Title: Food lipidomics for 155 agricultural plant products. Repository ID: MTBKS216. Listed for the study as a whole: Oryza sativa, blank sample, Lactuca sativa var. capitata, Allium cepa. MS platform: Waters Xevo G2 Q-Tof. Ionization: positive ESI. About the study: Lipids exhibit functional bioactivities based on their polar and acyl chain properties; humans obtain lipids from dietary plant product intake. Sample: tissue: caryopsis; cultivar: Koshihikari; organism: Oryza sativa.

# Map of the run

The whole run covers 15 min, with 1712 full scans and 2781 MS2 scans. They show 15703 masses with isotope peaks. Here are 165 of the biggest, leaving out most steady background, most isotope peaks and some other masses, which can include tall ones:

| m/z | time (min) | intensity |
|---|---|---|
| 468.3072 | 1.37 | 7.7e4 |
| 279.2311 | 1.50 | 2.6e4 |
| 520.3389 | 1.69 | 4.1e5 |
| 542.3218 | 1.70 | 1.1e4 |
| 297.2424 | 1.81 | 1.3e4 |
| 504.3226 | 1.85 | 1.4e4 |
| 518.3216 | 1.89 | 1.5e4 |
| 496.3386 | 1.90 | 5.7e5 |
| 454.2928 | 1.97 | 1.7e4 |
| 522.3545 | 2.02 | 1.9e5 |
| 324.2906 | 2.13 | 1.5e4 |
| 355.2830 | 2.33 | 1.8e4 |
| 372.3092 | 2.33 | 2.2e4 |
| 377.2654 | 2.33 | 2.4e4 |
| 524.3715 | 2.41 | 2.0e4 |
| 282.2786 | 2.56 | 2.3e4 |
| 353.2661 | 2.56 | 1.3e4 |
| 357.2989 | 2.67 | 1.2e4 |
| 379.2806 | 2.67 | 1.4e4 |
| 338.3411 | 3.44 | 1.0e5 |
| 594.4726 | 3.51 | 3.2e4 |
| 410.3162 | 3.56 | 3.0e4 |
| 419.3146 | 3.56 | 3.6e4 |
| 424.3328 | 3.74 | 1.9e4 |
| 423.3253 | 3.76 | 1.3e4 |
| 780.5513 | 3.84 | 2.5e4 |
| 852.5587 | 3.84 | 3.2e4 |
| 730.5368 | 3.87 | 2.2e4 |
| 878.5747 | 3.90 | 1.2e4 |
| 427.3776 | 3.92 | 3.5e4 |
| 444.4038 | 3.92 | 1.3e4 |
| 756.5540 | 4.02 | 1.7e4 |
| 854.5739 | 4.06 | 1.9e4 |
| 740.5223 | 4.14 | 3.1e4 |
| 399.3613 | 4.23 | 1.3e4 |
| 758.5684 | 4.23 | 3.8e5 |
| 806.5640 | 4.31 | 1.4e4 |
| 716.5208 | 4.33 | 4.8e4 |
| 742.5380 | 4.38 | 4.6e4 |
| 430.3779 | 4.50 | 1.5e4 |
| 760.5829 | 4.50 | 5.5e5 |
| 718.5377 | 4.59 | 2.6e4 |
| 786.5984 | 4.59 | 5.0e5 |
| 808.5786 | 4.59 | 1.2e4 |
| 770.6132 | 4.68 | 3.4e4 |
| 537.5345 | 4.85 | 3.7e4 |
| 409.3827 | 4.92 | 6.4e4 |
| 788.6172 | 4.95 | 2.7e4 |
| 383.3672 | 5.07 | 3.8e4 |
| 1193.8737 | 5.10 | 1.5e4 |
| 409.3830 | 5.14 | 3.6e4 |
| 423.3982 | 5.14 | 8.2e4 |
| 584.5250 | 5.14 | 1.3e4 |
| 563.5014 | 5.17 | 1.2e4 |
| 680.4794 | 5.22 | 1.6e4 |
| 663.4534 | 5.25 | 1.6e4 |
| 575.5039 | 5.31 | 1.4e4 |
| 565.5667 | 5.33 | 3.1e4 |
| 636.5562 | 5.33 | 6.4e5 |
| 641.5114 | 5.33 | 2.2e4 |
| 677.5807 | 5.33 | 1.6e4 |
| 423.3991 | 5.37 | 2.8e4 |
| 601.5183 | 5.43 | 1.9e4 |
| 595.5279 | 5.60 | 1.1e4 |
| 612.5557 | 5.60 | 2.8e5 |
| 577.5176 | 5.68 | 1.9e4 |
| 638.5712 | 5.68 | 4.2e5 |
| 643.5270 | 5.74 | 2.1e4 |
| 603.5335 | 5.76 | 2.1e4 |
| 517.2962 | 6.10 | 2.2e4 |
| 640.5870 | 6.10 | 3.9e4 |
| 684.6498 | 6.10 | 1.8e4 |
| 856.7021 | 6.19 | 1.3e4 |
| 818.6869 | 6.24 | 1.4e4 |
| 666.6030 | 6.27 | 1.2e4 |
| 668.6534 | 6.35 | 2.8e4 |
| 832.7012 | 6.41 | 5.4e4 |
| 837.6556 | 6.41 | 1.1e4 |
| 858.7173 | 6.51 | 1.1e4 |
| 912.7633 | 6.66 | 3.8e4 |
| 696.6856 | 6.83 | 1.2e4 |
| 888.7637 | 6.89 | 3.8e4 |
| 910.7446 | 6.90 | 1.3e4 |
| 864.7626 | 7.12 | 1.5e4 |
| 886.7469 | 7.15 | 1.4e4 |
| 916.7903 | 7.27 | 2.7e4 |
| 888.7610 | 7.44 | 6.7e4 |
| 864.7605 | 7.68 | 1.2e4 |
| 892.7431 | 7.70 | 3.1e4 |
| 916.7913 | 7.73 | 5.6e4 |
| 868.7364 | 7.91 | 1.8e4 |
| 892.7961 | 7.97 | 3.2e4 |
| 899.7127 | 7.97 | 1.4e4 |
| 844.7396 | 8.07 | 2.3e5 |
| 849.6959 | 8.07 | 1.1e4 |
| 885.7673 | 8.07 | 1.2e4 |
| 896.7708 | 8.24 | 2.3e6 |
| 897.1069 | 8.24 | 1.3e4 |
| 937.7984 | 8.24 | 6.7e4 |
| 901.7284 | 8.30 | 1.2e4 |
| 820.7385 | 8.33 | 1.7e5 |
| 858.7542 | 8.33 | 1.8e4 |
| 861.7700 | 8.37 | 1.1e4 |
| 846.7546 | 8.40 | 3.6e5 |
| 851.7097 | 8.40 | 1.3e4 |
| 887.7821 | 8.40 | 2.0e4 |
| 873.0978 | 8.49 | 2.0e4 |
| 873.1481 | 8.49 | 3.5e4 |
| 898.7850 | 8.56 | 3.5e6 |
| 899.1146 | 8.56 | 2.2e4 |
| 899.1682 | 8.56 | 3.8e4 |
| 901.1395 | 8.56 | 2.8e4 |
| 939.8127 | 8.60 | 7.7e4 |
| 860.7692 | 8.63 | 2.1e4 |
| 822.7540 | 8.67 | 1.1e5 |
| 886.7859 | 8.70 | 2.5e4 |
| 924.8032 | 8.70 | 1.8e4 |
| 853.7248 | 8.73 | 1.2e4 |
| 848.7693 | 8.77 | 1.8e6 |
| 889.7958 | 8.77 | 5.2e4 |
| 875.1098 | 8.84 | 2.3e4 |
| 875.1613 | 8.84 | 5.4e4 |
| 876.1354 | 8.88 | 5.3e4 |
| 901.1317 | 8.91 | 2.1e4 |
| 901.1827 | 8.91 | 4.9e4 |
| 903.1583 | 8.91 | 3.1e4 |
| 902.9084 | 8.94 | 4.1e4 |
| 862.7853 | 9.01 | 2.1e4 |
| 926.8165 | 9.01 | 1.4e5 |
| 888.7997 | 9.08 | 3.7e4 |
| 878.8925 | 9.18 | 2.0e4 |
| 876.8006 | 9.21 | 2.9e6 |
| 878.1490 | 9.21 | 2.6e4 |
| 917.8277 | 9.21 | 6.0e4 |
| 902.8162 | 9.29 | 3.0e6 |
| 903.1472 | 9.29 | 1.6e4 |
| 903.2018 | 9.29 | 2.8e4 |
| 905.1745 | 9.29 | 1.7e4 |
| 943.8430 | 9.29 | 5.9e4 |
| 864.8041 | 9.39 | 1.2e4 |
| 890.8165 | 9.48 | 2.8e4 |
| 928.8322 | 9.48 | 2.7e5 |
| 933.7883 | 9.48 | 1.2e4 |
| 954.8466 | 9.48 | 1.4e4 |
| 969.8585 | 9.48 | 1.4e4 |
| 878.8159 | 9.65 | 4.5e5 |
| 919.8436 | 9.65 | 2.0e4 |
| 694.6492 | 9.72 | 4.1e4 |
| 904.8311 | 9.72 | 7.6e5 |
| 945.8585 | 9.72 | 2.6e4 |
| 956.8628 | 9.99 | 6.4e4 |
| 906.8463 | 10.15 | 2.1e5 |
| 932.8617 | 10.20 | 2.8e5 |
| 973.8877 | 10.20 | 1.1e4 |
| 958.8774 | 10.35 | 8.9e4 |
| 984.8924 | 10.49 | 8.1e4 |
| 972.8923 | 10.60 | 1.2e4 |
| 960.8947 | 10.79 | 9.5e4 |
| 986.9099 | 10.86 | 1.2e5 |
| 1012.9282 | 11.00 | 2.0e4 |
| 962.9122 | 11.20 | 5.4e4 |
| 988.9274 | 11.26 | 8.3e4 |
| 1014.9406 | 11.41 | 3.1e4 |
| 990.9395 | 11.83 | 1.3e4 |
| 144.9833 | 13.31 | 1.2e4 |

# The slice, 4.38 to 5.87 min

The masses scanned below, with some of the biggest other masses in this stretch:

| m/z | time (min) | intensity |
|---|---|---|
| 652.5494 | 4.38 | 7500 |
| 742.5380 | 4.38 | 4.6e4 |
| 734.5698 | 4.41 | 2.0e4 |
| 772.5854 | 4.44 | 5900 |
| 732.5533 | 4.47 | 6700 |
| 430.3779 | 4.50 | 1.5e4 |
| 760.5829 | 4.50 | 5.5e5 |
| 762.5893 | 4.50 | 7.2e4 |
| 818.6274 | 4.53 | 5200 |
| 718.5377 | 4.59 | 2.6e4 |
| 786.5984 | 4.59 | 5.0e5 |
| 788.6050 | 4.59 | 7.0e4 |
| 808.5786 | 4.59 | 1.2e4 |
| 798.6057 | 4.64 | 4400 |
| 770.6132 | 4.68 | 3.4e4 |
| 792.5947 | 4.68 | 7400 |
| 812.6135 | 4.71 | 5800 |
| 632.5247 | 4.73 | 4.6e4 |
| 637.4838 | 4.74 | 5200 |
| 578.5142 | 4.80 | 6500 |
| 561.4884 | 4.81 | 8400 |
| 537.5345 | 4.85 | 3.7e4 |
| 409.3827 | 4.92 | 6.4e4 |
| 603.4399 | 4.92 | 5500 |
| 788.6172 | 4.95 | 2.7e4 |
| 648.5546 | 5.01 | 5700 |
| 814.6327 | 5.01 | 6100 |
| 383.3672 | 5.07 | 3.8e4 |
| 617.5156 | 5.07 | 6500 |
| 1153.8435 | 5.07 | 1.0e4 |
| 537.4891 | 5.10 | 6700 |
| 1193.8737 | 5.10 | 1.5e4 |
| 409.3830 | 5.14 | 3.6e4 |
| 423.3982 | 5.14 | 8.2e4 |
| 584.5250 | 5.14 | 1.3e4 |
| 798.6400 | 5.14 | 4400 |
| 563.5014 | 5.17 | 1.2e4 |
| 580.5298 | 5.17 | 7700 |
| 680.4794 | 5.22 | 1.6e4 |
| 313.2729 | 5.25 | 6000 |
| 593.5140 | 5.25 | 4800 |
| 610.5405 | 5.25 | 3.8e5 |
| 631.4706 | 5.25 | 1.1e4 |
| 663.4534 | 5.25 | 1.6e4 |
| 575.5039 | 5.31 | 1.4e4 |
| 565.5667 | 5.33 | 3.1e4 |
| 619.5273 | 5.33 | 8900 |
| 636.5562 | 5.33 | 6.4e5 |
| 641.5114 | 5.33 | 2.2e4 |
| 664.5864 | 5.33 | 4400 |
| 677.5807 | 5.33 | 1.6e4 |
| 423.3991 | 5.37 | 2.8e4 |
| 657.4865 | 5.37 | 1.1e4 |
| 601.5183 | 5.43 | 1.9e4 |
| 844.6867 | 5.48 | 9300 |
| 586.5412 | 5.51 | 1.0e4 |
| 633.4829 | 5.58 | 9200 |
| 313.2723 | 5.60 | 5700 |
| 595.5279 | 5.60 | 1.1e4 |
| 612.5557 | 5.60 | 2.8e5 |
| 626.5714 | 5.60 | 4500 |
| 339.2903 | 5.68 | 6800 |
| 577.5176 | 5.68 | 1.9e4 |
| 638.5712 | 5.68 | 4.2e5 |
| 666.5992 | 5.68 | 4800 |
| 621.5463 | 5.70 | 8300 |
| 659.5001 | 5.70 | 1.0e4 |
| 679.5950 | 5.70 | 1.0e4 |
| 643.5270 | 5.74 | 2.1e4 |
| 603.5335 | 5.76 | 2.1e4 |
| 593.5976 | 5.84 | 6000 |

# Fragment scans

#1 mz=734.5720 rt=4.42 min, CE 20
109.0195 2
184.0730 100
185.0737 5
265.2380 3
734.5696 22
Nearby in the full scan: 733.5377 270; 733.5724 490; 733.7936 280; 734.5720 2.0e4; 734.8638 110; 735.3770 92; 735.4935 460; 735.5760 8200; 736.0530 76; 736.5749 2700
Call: Best ion formula, uncertain: C40H81NO8P+. Confidence 0.51.
Peak formulas, by exact mass: 184.0730 C5H15NO4P+ | 734.5696 precursor

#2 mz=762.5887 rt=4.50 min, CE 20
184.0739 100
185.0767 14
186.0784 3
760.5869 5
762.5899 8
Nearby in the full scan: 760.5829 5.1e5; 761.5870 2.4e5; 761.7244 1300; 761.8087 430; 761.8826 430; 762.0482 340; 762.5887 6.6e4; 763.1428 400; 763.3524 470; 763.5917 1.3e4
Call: Likely the lipid PC 34:1 (C42H82NO8P, [M+H]+). The selected precursor is its M+2 isotope peak. Confidence 0.78.

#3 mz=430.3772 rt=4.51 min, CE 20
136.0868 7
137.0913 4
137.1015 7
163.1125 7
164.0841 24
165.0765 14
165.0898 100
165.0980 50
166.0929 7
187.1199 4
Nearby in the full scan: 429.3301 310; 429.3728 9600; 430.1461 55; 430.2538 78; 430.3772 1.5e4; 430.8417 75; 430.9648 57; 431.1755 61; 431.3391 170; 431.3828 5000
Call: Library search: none. Formula: undetermined. Fragments with one fitting formula: 163.1125 C11H15O+, 136.0868 C7H10N3+.

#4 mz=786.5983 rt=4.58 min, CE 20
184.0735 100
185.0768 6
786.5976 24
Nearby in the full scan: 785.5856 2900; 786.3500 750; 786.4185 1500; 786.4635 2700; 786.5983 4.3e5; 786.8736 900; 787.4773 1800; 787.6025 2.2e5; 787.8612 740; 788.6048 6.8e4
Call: Composition C44H85NO8P+; not identified further. This scan alone may not settle the call. Confidence 0.98.
Peak formulas, by exact mass: 184.0735 C5H15NO4P+ | 786.5976 precursor

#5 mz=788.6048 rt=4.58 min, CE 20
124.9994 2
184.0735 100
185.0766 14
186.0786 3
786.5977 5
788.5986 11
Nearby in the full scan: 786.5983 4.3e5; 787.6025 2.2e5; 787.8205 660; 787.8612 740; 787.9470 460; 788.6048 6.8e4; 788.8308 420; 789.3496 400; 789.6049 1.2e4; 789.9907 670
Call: Composition C44H85NO8P+; not identified further. The selected precursor is its M+2 isotope peak. Confidence 0.97.

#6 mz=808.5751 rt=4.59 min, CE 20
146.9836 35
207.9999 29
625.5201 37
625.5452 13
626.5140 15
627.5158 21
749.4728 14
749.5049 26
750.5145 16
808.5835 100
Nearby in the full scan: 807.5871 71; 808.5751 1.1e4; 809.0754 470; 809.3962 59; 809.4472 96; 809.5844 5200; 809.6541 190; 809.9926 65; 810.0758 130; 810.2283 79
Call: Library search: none. Formula: undetermined. Neutral losses: C3H9N to 749.5049.

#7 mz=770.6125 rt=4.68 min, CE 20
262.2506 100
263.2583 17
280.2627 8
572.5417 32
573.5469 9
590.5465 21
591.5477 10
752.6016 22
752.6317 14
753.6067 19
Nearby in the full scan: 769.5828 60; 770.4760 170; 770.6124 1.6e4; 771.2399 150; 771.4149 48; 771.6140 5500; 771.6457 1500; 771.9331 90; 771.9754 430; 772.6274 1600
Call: Composition C44H84NO9+; not identified further. This scan alone may not settle the call.

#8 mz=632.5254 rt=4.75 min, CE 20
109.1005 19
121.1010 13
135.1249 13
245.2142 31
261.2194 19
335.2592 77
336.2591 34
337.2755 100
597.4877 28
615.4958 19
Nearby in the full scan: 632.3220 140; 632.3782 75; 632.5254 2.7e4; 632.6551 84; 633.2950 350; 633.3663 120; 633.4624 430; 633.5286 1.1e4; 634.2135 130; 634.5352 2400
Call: Composition C39H70NO5+; not identified further. Confidence 0.98. Likely class: Glycerolipids.
Peak formulas, by exact mass: 109.1005 C8H13+ | 121.1010 C9H13+ | 245.2142 C17H27N+• | 335.2592 C21H35O3+ | 337.2755 C21H37O3+ | 597.4877 C39H65O4+ (H2O + NH3 lost) | 615.4958 C39H67O5+ (NH3 lost)

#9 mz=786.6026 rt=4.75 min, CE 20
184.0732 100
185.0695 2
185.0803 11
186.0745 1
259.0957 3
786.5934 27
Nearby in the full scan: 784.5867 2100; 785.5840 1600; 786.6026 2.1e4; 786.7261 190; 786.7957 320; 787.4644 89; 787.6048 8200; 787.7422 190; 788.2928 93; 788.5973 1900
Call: Lipid: PC 36:2 (C44H84NO8P, [M+H]+). Only the total of carbons and double bonds is known.
Peak formulas, by exact mass: 184.0732 C5H15NO4P+ | 185.0803 C9H13O4+ | 786.5934 precursor

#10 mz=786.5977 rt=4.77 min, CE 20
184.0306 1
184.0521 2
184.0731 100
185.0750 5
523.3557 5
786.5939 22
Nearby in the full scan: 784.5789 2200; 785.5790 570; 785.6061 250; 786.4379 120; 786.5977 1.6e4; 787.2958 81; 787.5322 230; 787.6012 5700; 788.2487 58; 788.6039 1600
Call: Lipid: PC 36:2 (C44H84NO8P, [M+H]+).
Peak formulas, by exact mass: 184.0731 C5H15NO4P+ | 786.5939 precursor

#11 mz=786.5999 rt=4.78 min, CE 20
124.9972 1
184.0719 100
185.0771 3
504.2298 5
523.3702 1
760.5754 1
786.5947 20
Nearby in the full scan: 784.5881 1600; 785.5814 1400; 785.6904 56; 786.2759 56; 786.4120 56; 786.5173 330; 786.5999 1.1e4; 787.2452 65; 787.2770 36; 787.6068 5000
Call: phosphatidylcholine; PC 36:2; C44H84NO8P; [M+H]+. Only the total of carbons and double bonds is known.

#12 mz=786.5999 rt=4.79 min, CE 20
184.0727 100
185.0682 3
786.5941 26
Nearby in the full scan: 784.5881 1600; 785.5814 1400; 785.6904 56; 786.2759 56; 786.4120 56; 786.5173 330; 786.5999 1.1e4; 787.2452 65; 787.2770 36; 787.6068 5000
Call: Composition C44H85NO8P+; not identified further. Confidence 1.00.
Peak formulas, by exact mass: 184.0727 C5H15NO4P+ | 786.5941 precursor

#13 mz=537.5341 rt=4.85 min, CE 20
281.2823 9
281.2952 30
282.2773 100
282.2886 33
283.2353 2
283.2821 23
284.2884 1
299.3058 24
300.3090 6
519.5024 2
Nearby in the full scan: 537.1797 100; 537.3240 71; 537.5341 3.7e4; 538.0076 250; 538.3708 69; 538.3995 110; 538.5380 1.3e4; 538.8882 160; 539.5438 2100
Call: Composition C34H69N2O2+; not identified further. This scan alone may not settle the call.

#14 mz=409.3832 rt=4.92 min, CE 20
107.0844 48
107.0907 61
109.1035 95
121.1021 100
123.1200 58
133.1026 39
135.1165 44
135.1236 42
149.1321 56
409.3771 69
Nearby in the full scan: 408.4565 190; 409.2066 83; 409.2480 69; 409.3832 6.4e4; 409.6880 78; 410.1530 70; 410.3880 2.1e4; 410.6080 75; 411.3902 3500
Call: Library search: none. Formula: undetermined. Fragments with one fitting formula: 149.1321 C11H17+, 135.1165 C10H15+.

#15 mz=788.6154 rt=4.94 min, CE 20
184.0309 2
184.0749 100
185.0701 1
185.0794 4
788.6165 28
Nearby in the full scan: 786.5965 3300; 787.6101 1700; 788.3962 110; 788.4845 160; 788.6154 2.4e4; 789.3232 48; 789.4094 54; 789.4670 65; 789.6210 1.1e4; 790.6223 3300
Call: C44H87NO8P+; most likely C44H86NO8P as [M+H]+. No structure assigned. Confidence 0.87.
Peak formulas, by exact mass: 184.0749 C12H10NO+ | 788.6165 precursor

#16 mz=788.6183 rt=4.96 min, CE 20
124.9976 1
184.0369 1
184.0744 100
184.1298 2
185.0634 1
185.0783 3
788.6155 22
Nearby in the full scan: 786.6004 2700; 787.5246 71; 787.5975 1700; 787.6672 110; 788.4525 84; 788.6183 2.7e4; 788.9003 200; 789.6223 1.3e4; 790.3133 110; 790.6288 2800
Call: PC 36:1, C44H86NO8P, [M+H]+; phosphatidylcholine by its class-specific fragments.

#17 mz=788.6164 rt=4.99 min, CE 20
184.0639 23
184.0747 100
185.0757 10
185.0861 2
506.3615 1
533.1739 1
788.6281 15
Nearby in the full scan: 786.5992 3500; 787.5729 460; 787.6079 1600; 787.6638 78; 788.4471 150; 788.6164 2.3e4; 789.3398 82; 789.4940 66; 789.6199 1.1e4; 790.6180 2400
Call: Lipid: PC 36:1 (C44H86NO8P, [M+H]+). Sum composition; the individual chains are not resolved.
Peak formulas, by exact mass: 184.0747 C12H10NO+

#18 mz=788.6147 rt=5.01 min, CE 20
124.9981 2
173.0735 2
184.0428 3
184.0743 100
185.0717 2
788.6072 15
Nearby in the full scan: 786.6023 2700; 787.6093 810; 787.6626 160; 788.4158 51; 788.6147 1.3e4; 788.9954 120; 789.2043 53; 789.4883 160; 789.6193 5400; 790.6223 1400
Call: Level 3: PC 36:1 | C44H86NO8P | [M+H]+.
Peak formulas, by exact mass: 184.0743 C5H15NO4P+ | 788.6072 precursor

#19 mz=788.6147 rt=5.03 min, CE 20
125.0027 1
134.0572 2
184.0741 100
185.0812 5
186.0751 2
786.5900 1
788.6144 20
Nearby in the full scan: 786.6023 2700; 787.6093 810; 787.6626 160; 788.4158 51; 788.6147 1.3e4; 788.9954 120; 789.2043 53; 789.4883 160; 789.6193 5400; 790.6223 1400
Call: Level 3: PC 36:1 | C44H86NO8P | [M+H]+. Only the total of carbons and double bonds is known.
Peak formulas, by exact mass: 184.0741 C5H15NO4P+ | 185.0812 C9H13O4+ | 788.6144 precursor

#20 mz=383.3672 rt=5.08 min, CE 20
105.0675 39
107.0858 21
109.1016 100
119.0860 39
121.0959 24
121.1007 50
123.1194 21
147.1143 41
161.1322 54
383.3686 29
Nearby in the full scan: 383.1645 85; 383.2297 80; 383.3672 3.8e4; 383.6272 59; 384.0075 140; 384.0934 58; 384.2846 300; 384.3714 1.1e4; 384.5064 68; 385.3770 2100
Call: Best ion formula, uncertain: C28H47+. Confidence 0.56.
Ranked candidates: CC(C)CC=CC(C)C1CCC2C3CC=C4CC(C)CCC4(C)C3CCC12C as [M+H]+, p=0.05 | CC1=CC2=CCC3C(CCC4(C)C(C(C)CCCC(C)C)CCC34)C2(C)CC1 as [M+H]+, p=0.04 | Campesterol, CC(C)C(C)CCC(C)C1CCC2C3CC=C4CC(O)CCC4(C)C3CCC12C as [M+H-H2O]+, p=0.04 | something else, p=0.87
Peak formulas, by exact mass: 107.0858 C8H11+ | 109.1016 C8H13+ | 119.0860 C9H11+ | 121.1007 C9H13+ | 161.1322 C12H17+ | 383.3686 precursor

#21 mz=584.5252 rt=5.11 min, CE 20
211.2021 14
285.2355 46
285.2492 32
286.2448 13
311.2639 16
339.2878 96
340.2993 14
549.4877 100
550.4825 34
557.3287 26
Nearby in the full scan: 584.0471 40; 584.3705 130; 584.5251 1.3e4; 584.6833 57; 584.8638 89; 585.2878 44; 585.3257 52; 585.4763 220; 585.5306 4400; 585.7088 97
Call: Composition C35H70NO5+; not identified further. Confidence 0.99.
Peak formulas, by exact mass: 339.2878 C21H39O3+ | 549.4877 C35H65O4+ (H2O + NH3 lost) | 550.4825 C34H64NO4+

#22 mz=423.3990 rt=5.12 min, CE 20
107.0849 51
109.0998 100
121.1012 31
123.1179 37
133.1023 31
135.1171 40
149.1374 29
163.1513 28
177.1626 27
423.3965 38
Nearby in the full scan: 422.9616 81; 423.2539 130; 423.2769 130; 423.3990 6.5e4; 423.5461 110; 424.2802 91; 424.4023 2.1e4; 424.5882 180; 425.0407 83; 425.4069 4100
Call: Best ion formula, uncertain: C31H51+. This scan alone may not settle the call.

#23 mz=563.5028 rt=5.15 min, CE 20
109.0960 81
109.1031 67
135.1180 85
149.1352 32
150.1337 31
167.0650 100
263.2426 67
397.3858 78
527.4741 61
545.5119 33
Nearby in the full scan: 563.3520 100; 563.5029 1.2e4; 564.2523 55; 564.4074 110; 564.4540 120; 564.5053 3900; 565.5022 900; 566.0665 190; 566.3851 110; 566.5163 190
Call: Best ion formula, uncertain: C36H67O4+. Some main peaks are unassigned, so the spectrum may be mixed.

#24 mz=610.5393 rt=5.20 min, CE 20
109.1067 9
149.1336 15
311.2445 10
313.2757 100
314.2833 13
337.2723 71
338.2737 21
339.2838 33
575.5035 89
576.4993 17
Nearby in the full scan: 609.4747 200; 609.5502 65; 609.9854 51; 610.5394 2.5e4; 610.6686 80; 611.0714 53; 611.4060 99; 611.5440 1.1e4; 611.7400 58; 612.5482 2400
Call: Composition C37H72NO5+; not identified further. Confidence 1.00. Likely class: Glycerolipids.
Peak formulas, by exact mass: 313.2757 C22H35N+• | 314.2833 C22H36N+ | 337.2723 C21H37O3+ | 575.5035 C37H67O4+ (H2O + NH3 lost) | 576.4993 C36H66NO4+

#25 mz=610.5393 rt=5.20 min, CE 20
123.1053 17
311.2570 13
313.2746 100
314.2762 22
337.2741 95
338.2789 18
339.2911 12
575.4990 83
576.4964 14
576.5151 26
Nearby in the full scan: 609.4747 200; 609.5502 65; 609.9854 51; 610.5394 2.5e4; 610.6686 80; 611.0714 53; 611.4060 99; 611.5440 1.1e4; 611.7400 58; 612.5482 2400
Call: DG 16:0_18:2, C37H68O5, [M+NH4]+; diacylglycerol by its class-specific fragments. Double-bond positions are not determined.
Peak formulas, by exact mass: 311.2570 C19H35O3+ | 313.2746 C19H37O3+ | 337.2741 C21H37O3+ | 339.2911 C21H39O3+ | 576.4964 C36H66NO4+

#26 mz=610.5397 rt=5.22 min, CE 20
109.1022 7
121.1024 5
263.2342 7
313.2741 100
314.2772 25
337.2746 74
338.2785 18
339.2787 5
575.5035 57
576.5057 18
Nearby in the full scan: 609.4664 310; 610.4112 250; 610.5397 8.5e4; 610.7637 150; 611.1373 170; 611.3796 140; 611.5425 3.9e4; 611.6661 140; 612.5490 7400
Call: Level 3: DG 16:0_18:2 | C37H68O5 | [M+NH4]+.
Peak formulas, by exact mass: 109.1022 C8H13+ | 313.2741 C19H37O3+ | 337.2746 C21H37O3+ | 575.5035 C37H67O4+ (H2O + NH3 lost)

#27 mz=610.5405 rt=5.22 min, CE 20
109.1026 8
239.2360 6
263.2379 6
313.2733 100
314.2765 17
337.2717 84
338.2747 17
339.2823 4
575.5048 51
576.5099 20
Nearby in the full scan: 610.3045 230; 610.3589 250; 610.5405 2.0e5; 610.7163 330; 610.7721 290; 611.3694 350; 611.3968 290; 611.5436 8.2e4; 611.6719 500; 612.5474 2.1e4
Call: The fragments point to diacylglycerol: DG 16:0_18:2, C37H68O5, [M+NH4]+.
Peak formulas, by exact mass: 239.2360 C16H31O+ | 263.2379 C18H31O+ | 313.2733 C19H37O3+ | 575.5048 C37H67O4+ (H2O + NH3 lost)

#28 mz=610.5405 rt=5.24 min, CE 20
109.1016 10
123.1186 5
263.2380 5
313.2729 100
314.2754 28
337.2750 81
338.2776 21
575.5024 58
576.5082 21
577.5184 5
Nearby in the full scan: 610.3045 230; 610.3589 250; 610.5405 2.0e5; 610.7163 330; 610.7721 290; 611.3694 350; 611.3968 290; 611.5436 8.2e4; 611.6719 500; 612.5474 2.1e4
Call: Fragments are those of a diacylglycerol. Mass fits DG 16:0_18:2, C37H68O5, as [M+NH4]+. Double-bond positions are not determined.
Peak formulas, by exact mass: 109.1016 C8H13+ | 263.2380 C18H31O+ | 313.2729 C19H37O3+ | 337.2750 C21H37O3+ | 575.5024 C37H67O4+ (H2O + NH3 lost)

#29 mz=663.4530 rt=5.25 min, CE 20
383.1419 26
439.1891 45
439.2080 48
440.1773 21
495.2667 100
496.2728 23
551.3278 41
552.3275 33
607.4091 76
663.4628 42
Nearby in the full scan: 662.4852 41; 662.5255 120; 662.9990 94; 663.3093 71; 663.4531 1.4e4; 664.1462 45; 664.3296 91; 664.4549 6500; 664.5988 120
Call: Tentatively Tris(2,4-di-tert-butylphenyl)phosphate, CC(C)(C)c1ccc(OP(=O)(Oc2ccc(C(C)(C)C)cc2C(C)(C)C)Oc2ccc(C(C)(C)C)cc2C(C)(C)C)c(C(C)(C)C)c1 (C42H63O4P, [M+H]+).

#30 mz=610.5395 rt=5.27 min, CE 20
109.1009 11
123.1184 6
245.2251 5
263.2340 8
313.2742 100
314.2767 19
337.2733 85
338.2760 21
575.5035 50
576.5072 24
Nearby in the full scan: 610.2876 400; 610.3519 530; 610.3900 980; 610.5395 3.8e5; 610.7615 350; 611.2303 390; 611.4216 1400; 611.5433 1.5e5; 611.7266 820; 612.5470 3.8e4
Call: The fragments point to diacylglycerol: DG 16:0_18:2, C37H68O5, [M+NH4]+.
Peak formulas, by exact mass: 109.1009 C8H13+ | 313.2742 C19H37O3+ | 337.2733 C21H37O3+ | 575.5035 C37H67O4+ (H2O + NH3 lost)

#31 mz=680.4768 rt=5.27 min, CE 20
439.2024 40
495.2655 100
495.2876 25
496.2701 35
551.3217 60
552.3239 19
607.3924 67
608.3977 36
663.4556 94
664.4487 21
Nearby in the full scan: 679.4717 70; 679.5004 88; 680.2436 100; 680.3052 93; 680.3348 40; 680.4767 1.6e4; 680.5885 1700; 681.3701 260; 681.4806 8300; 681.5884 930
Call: Elutes with scan 29, and together they fit one molecule, C42H63O4P, as [M+H]+ there and [M+NH4]+ here. The ion is then C42H67NO4P+.
Peak formulas, by exact mass: 439.2024 C26H32O4P+ | 495.2655 C30H40O4P+ | 495.2876 C30H42NO3P+• | 607.3924 C38H56O4P+ (C4H11N lost) | 608.3977 C38H57O4P+• | 663.4556 C42H64O4P+ (NH3 lost) | 664.4487 C41H63NO4P+ (CH4 lost)

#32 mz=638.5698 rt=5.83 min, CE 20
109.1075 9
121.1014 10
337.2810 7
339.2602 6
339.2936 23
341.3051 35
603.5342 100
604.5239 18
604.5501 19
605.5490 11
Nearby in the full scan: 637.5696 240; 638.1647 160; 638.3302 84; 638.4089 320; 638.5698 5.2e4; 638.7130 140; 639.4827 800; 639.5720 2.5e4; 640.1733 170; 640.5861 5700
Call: Composition C39H76NO5+; not identified further. Confidence 0.98.
Peak formulas, by exact mass: 121.1014 C9H13+ | 339.2936 C24H37N+• | 341.3051 C21H41O3+ | 603.5342 C39H71O4+ (H2O + NH3 lost)

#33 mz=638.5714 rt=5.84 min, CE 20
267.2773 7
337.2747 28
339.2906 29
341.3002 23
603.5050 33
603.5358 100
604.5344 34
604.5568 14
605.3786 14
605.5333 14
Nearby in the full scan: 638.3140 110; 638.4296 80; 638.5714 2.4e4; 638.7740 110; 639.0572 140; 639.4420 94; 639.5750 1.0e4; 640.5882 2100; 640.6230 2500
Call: [M+NH4]+ of DG 36:2, C39H72O5 (rule-based lipid annotation). Only the total of carbons and double bonds is known.
Peak formulas, by exact mass: 337.2747 C21H37O3+ | 339.2906 C21H39O3+ | 603.5358 C39H71O4+ (H2O + NH3 lost)

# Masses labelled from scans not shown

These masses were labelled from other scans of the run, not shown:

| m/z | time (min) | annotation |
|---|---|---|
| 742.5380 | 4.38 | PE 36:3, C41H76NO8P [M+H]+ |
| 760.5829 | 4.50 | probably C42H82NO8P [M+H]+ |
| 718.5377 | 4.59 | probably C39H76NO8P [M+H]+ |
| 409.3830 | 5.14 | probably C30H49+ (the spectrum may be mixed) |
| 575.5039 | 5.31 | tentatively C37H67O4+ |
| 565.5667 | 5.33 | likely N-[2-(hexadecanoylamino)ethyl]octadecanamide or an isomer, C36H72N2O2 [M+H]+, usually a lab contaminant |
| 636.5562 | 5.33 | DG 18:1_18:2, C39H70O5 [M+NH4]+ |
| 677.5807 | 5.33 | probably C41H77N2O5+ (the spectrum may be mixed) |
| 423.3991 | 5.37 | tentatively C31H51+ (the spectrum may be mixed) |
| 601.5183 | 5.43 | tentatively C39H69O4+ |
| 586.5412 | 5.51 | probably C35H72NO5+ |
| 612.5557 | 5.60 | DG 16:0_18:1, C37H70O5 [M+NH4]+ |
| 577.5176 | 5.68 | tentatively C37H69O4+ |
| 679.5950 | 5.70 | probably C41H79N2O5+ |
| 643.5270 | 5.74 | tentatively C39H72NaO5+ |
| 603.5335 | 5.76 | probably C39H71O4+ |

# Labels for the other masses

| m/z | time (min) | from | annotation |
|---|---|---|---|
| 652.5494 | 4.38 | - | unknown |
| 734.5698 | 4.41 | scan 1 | tentatively C40H81NO8P+ |
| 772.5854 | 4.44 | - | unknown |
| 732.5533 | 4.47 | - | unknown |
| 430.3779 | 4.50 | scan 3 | unknown |
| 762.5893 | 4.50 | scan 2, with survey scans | probably an isotope peak of 760.5829 |
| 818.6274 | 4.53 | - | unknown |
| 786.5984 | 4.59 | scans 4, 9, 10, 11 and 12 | PC 36:2, C44H84NO8P [M+H]+ |
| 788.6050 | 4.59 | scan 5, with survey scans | probably an isotope peak of 786.5984 |
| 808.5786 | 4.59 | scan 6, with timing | probably [M+Na]+ of the molecule that gives 786.5984 (PC 36:2) |
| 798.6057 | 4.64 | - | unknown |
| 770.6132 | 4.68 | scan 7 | probably C44H84NO9+ |
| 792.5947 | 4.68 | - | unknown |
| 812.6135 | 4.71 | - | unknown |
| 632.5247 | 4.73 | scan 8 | C39H70NO5+ |
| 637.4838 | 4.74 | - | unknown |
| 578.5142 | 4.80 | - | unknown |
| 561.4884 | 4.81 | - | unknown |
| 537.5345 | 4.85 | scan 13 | probably C34H69N2O2+ |
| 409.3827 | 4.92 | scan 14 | unknown |
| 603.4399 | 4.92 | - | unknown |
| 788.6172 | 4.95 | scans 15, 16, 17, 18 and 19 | PC 36:1, C44H86NO8P [M+H]+ |
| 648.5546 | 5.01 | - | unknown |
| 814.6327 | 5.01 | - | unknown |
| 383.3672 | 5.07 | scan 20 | tentatively C28H47+ |
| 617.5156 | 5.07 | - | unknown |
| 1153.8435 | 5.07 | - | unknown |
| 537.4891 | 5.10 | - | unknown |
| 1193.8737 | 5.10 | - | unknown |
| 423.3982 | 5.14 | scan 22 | tentatively C31H51+ |
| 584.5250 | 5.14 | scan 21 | C35H70NO5+ |
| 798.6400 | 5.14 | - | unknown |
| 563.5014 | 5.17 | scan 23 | tentatively C36H67O4+ (the spectrum may be mixed) |
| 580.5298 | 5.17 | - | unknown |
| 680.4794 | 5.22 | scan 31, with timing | probably [M+NH4]+ of the molecule that gives 663.4534 (tentatively Tris(2,4-di-tert-butylphenyl)phosphate), usually a lab contaminant |
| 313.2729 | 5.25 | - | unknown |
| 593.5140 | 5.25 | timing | probably [M+H]+ of the molecule that gives 610.5405 (DG 16:0_18:2) |
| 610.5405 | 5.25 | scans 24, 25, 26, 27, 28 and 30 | DG 16:0_18:2, C37H68O5 [M+NH4]+ |
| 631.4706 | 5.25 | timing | probably [M+K]+ of the molecule that gives 610.5405 (DG 16:0_18:2) |
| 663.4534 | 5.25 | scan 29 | tentatively Tris(2,4-di-tert-butylphenyl)phosphate, C42H63O4P [M+H]+, usually a lab contaminant |
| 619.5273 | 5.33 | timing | probably [M+H]+ of the molecule that gives 636.5562 (DG 18:1_18:2) |
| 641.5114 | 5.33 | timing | probably [M+Na]+ of the molecule that gives 636.5562 (DG 18:1_18:2) |
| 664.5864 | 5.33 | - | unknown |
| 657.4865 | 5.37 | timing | probably [M+K]+ of the molecule that gives 636.5562 (DG 18:1_18:2) |
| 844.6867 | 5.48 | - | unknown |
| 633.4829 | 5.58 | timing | probably [M+K]+ of the molecule that gives 612.5557 (DG 16:0_18:1) |
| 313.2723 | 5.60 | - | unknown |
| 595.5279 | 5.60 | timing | probably [M+H]+ of the molecule that gives 612.5557 (DG 16:0_18:1) |
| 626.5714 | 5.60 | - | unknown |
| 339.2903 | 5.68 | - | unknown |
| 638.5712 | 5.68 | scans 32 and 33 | DG 36:2, C39H72O5 [M+NH4]+ |
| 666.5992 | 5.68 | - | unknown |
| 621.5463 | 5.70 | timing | probably [M+H]+ of the molecule that gives 638.5712 (DG 36:2) |
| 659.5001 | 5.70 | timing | probably [M+K]+ of the molecule that gives 638.5712 (DG 36:2) |
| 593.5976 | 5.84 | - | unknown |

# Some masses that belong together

- At 4.59 min, 2 masses probably come from one molecule, PC 36:2 (C44H84NO8P): 786.5984 [M+H]+ and 808.5786 [M+Na]+.
- At 5.25 min, 3 masses probably come from one molecule, DG 16:0_18:2 (C37H68O5): 610.5405 [M+NH4]+, 593.5140 [M+H]+ and 631.4706 [M+K]+.
- At 5.25 min, 2 masses probably come from one molecule, tentatively Tris(2,4-di-tert-butylphenyl)phosphate (C42H63O4P), usually a lab contaminant: 663.4534 [M+H]+ and 680.4794 [M+NH4]+.
- At 5.33 min, 4 masses probably come from one molecule, DG 18:1_18:2 (C39H70O5): 636.5562 [M+NH4]+, 619.5273 [M+H]+, 641.5114 [M+Na]+ and 657.4865 [M+K]+.
- At 5.60 min, 3 masses probably come from one molecule, DG 16:0_18:1 (C37H70O5): 612.5557 [M+NH4]+, 595.5279 [M+H]+ and 633.4829 [M+K]+.
- At 5.68 min, 3 masses probably come from one molecule, DG 36:2 (C39H72O5): 638.5712 [M+NH4]+, 621.5463 [M+H]+ and 659.5001 [M+K]+.